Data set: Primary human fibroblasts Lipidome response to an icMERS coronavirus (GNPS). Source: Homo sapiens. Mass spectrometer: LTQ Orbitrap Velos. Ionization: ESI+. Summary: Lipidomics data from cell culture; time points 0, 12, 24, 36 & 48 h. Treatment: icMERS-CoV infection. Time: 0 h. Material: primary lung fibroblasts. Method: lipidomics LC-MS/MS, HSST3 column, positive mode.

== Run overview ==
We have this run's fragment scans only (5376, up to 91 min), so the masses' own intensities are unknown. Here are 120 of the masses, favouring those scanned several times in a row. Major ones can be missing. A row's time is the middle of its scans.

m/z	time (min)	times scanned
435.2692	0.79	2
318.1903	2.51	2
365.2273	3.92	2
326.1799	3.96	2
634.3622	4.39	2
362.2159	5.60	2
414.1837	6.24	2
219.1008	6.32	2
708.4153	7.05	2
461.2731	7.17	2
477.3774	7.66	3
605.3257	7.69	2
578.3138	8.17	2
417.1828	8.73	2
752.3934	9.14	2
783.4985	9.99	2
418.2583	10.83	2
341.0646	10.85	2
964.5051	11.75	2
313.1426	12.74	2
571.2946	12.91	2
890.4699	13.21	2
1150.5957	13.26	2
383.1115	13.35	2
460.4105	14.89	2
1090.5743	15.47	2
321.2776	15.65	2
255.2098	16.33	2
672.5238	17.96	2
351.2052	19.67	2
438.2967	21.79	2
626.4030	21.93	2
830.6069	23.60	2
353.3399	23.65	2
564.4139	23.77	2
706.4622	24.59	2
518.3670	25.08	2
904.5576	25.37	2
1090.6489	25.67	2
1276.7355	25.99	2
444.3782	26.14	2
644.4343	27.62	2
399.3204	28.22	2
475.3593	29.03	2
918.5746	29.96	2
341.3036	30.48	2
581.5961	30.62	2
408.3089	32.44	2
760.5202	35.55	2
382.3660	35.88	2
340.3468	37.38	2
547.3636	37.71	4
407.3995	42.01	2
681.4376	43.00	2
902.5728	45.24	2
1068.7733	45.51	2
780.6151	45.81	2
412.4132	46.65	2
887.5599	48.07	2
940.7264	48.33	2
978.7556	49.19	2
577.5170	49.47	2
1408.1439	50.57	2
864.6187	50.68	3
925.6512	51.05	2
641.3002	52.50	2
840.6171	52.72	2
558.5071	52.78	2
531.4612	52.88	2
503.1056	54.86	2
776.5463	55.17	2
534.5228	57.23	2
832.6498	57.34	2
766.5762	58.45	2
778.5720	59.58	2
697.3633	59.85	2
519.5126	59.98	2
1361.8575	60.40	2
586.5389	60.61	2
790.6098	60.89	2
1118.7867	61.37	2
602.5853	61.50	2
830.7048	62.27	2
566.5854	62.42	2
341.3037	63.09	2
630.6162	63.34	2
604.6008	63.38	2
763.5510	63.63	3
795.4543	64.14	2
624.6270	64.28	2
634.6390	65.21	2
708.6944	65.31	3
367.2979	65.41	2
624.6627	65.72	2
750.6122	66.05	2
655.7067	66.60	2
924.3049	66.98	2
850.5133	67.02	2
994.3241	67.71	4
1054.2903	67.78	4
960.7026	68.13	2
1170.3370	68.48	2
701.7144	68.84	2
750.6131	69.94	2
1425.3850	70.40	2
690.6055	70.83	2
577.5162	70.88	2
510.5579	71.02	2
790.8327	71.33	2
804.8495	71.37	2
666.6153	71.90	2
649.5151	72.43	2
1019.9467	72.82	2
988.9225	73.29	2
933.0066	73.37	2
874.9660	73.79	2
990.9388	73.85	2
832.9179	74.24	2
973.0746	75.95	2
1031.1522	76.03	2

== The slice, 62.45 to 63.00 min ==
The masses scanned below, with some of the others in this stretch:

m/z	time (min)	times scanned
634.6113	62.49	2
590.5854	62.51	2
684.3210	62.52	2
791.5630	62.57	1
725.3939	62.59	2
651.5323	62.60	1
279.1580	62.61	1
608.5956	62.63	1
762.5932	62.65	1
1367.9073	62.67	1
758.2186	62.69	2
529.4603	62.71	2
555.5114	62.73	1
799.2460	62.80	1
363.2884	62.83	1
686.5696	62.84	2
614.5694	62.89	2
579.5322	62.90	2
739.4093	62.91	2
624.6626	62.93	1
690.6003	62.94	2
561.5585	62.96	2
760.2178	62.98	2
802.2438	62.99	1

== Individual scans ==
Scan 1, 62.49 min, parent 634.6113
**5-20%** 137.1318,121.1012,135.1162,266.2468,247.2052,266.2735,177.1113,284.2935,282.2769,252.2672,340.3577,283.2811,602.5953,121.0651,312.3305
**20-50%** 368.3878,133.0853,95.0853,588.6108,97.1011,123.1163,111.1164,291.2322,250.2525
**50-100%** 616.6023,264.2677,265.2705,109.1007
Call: [M+H]+ of Cer 18:1;O2/23:1, C41H79NO3 (rule-based lipid annotation).
Fragment ions:
  95.0853: C7H11+
  97.1011: C7H13+
  109.1007: C8H13+
  111.1164: C8H15+
  121.0651: C8H9O+
  121.1012: C9H13+
  123.1163: C9H15+
  135.1162: C10H15+
  137.1318: C10H17+
  247.2052: C17H27O+
  250.2525: C17H32N+
  252.2672: C17H34N+
  264.2677: C18H34N+
  266.2468: C17H32NO+
  284.2935: C18H38NO+
  291.2322: C19H31O2+
  340.3577: C22H46NO+
  368.3878: C24H50NO+
  616.6023: C41H78NO2+ (loss of H2O)

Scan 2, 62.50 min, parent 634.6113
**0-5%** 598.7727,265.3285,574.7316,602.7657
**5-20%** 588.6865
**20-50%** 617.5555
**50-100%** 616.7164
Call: Reads as inorganic or metal-containing ion.

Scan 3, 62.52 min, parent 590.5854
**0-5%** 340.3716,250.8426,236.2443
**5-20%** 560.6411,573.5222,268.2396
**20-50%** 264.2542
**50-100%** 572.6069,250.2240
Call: Reads as inorganic or metal-containing ion.

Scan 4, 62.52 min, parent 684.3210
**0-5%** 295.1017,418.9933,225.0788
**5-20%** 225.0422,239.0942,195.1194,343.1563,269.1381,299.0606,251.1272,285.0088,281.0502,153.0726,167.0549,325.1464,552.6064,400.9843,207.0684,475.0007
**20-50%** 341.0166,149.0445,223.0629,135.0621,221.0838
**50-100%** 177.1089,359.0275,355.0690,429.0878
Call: Reads as siloxane background ion.

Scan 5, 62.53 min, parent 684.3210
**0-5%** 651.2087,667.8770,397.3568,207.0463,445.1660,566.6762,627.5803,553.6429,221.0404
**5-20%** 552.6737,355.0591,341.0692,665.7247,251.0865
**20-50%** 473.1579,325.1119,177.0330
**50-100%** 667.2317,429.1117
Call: Reads as siloxane background ion. This scan alone may not settle the call.

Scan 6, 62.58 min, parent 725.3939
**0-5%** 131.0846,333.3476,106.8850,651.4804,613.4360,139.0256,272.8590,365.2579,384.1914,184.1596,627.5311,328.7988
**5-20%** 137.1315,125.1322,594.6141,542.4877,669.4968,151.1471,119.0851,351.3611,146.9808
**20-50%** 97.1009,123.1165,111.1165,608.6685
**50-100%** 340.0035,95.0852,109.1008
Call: By mass alone: 151.1471 C11H19+, 137.1315 C10H17+, 125.1322 C9H17+, 123.1165 C9H15+, 119.0851 C9H11+, 111.1165 C8H15+, 109.1008 C8H13+, 97.1009 C7H13+, 95.0852 C7H11+. No confident formula. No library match.

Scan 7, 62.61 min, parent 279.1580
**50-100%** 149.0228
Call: Tentatively Dibutyl phthalate, CCCCOC(=O)c1ccccc1C(=O)OCCCC or a related isomer (C16H22O4, [M+H]+). Class: Benzene and substituted derivatives.
Fragment ions:
  149.0228: C8H5O3+

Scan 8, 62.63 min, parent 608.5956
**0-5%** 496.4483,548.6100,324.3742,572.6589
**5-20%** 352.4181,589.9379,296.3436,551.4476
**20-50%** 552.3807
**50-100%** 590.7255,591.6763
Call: Ion formula probably C39H78NO3+. This scan alone may not settle the call.

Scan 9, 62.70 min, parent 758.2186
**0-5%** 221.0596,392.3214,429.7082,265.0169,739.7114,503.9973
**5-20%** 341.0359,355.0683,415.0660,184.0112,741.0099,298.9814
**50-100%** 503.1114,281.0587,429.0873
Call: Reads as siloxane background ion. This scan alone may not settle the call.

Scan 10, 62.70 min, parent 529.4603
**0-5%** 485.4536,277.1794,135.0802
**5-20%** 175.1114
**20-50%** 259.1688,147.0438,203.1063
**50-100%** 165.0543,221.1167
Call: Ion C35H61O3+, likely [M+H]+ of C35H60O3; structure open. Class: Fatty Acyls.
Fragment ions:
  147.0438: C9H7O2+
  165.0543: C9H9O3+
  175.1114: C12H15O+
  203.1063: C13H15O2+
  221.1167: C13H17O3+
  259.1688: C17H23O2+
Structure candidates for C35H60O3 [M+H]+, most likely first:
  CCCCCCCCCCCCCCCCCCOC(=O)C=Cc1cc(C(C)(C)C)c(O)c(C(C)(C)C)c1 (0.53)
  none of these (0.47)

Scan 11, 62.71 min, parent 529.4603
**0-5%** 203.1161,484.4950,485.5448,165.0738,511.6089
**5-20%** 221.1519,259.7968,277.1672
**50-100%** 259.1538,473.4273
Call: Composition C35H61O3+; not identified further. This scan alone may not settle the call. Much of the strong signal is not assigned to this ion.

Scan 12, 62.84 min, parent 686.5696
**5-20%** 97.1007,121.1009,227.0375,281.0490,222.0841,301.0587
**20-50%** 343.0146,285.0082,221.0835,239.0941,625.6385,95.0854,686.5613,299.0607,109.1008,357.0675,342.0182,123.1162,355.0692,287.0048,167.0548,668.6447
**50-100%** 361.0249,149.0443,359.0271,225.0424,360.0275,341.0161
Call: By mass alone: 149.0443 C5H9O5+, 123.1162 C9H15+, 121.1009 C9H13+, 109.1008 C8H13+, 97.1007 C7H13+, 95.0854 C7H11+. No confident formula. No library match.

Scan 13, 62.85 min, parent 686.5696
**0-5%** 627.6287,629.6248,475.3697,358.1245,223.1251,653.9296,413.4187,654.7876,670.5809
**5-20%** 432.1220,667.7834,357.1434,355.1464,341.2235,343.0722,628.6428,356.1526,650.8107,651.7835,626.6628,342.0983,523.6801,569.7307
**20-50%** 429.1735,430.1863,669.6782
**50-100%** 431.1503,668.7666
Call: Composition C43H76NO5+; not identified further. This scan alone may not settle the call.

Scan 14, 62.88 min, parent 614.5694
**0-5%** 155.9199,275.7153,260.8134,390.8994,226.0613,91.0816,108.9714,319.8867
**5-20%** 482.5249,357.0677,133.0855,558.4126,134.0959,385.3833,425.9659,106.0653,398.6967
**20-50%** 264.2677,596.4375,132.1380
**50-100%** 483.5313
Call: Ion formula probably C37H76NO5+. This scan alone may not settle the call.

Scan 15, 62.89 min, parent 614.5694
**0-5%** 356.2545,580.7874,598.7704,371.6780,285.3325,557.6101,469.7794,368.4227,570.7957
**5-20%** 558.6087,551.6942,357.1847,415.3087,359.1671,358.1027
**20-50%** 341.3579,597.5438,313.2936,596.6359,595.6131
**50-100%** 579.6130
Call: Ion formula probably C37H76NO5+.

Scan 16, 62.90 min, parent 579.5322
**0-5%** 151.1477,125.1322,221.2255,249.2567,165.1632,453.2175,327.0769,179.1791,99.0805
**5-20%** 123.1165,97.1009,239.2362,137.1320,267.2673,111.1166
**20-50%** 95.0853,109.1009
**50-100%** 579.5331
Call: Composition C37H71O4+; not identified further. Class: Glycerolipids.
Fragment ions:
  95.0853: C7H11+
  97.1009: C7H13+
  109.1009: C8H13+
  111.1166: C8H15+
  123.1165: C9H15+
  125.1322: C9H17+
  137.1320: C10H17+
  151.1477: C11H19+
  165.1632: C12H21+
  221.2255: C16H29+
  239.2362: C16H31O+
  249.2567: C18H33+
  267.2673: C18H35O+
  579.5331: C37H71O4+ (precursor)

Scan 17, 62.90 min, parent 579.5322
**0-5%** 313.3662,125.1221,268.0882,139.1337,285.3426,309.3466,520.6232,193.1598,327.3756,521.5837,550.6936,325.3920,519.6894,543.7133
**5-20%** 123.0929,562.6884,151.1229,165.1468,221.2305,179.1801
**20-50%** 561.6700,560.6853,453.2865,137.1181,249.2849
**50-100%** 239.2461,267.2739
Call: Composition C37H71O4+; not identified further. This scan alone may not settle the call.

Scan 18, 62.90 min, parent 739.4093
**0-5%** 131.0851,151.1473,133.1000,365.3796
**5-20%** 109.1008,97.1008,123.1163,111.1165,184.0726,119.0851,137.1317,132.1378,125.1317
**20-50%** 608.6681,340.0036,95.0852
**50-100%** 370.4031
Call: By mass alone: 137.1317 C10H17+, 132.1378 C7H18NO+, 125.1317 C9H17+, 123.1163 C9H15+, 119.0851 C9H11+, 111.1165 C8H15+, 109.1008 C8H13+, 97.1008 C7H13+, 95.0852 C7H11+. No confident formula. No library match.

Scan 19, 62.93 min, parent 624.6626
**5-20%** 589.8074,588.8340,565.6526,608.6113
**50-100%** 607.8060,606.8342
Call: Composition C41H86NO2+; not identified further. This scan alone may not settle the call.

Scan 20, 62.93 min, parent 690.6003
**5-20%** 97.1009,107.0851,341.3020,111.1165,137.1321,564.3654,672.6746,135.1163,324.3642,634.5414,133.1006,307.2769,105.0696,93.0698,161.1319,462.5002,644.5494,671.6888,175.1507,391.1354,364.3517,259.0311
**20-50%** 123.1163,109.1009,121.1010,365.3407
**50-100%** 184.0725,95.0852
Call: By mass alone: 161.1319 C12H17+, 137.1321 C10H17+, 135.1163 C10H15+, 133.1006 C10H13+, 123.1163 C9H15+, 121.1010 C9H13+, 111.1165 C8H15+, 109.1009 C8H13+, 107.0851 C8H11+, 105.0696 C8H9+, 97.1009 C7H13+, 95.0852 C7H11+, 93.0698 C7H9+. No confident formula. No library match.

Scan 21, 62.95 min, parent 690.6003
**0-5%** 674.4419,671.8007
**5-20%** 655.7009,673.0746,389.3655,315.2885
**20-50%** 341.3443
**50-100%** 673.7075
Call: Composition C43H80NO5+; not identified further. This scan alone may not settle the call. Much of the strong signal is not assigned to this ion.

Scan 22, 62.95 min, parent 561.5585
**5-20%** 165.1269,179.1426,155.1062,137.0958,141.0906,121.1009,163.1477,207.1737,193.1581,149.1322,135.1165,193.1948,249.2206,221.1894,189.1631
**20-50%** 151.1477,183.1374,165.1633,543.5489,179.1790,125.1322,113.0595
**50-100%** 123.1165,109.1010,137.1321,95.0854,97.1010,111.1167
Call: Ion formula probably C38H73O2+.
Fragment ions:
  95.0854: C7H11+
  97.1010: C7H13+
  109.1010: C8H13+
  111.1167: C8H15+
  113.0595: C6H9O2+
  121.1009: C9H13+
  123.1165: C9H15+
  125.1322: C9H17+
  135.1165: C10H15+
  137.0958: C9H13O+
  137.1321: C10H17+
  141.0906: C8H13O2+
  149.1322: C11H17+
  151.1477: C11H19+
  155.1062: C9H15O2+
  163.1477: C12H19+
  165.1269: C11H17O+
  165.1633: C12H21+
  179.1426: C12H19O+
  179.1790: C13H23+
  183.1374: C11H19O2+
  189.1631: C14H21+
  193.1581: C13H21O+
  193.1948: C14H25+
  207.1737: C14H23O+
  221.1894: C15H25O+
  249.2206: C17H29O+
  543.5489: C38H71O+ (loss of H2O)

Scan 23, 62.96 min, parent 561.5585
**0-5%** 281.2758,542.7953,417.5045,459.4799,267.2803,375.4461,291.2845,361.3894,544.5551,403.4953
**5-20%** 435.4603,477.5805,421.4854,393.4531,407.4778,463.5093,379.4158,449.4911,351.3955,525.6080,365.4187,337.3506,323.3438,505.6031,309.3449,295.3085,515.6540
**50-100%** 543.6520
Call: Ion formula probably C38H73O2+. This scan alone may not settle the call. Much of the strong signal is not assigned to this ion.

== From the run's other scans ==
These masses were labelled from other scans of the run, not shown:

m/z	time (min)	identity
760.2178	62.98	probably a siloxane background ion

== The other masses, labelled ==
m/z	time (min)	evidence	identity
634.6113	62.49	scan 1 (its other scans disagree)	Cer 18:1;O2/23:1, C41H79NO3 [M+H]+
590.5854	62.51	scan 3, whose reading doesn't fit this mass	unlabelled
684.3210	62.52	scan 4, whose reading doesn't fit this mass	unlabelled
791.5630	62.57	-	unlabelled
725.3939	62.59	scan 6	unlabelled
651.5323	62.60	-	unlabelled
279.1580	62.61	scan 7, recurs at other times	tentatively Dibutyl phthalate or an isomer, C16H22O4 [M+H]+, usually a lab contaminant (perhaps background, or a peak's tail)
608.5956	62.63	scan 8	tentatively C39H78NO3+
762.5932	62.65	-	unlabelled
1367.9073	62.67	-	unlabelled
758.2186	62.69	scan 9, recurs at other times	probably a siloxane background ion (perhaps background, or a peak's tail)
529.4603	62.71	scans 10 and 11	probably C35H60O3 [M+H]+
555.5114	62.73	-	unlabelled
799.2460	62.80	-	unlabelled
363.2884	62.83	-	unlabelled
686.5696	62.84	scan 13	probably C43H76NO5+
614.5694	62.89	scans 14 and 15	tentatively C37H76NO5+
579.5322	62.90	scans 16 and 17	C37H71O4+
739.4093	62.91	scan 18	unlabelled
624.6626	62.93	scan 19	probably C41H86NO2+
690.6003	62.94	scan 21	probably C43H80NO5+ (the spectrum may be mixed)
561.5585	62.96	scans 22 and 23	tentatively C38H73O2+
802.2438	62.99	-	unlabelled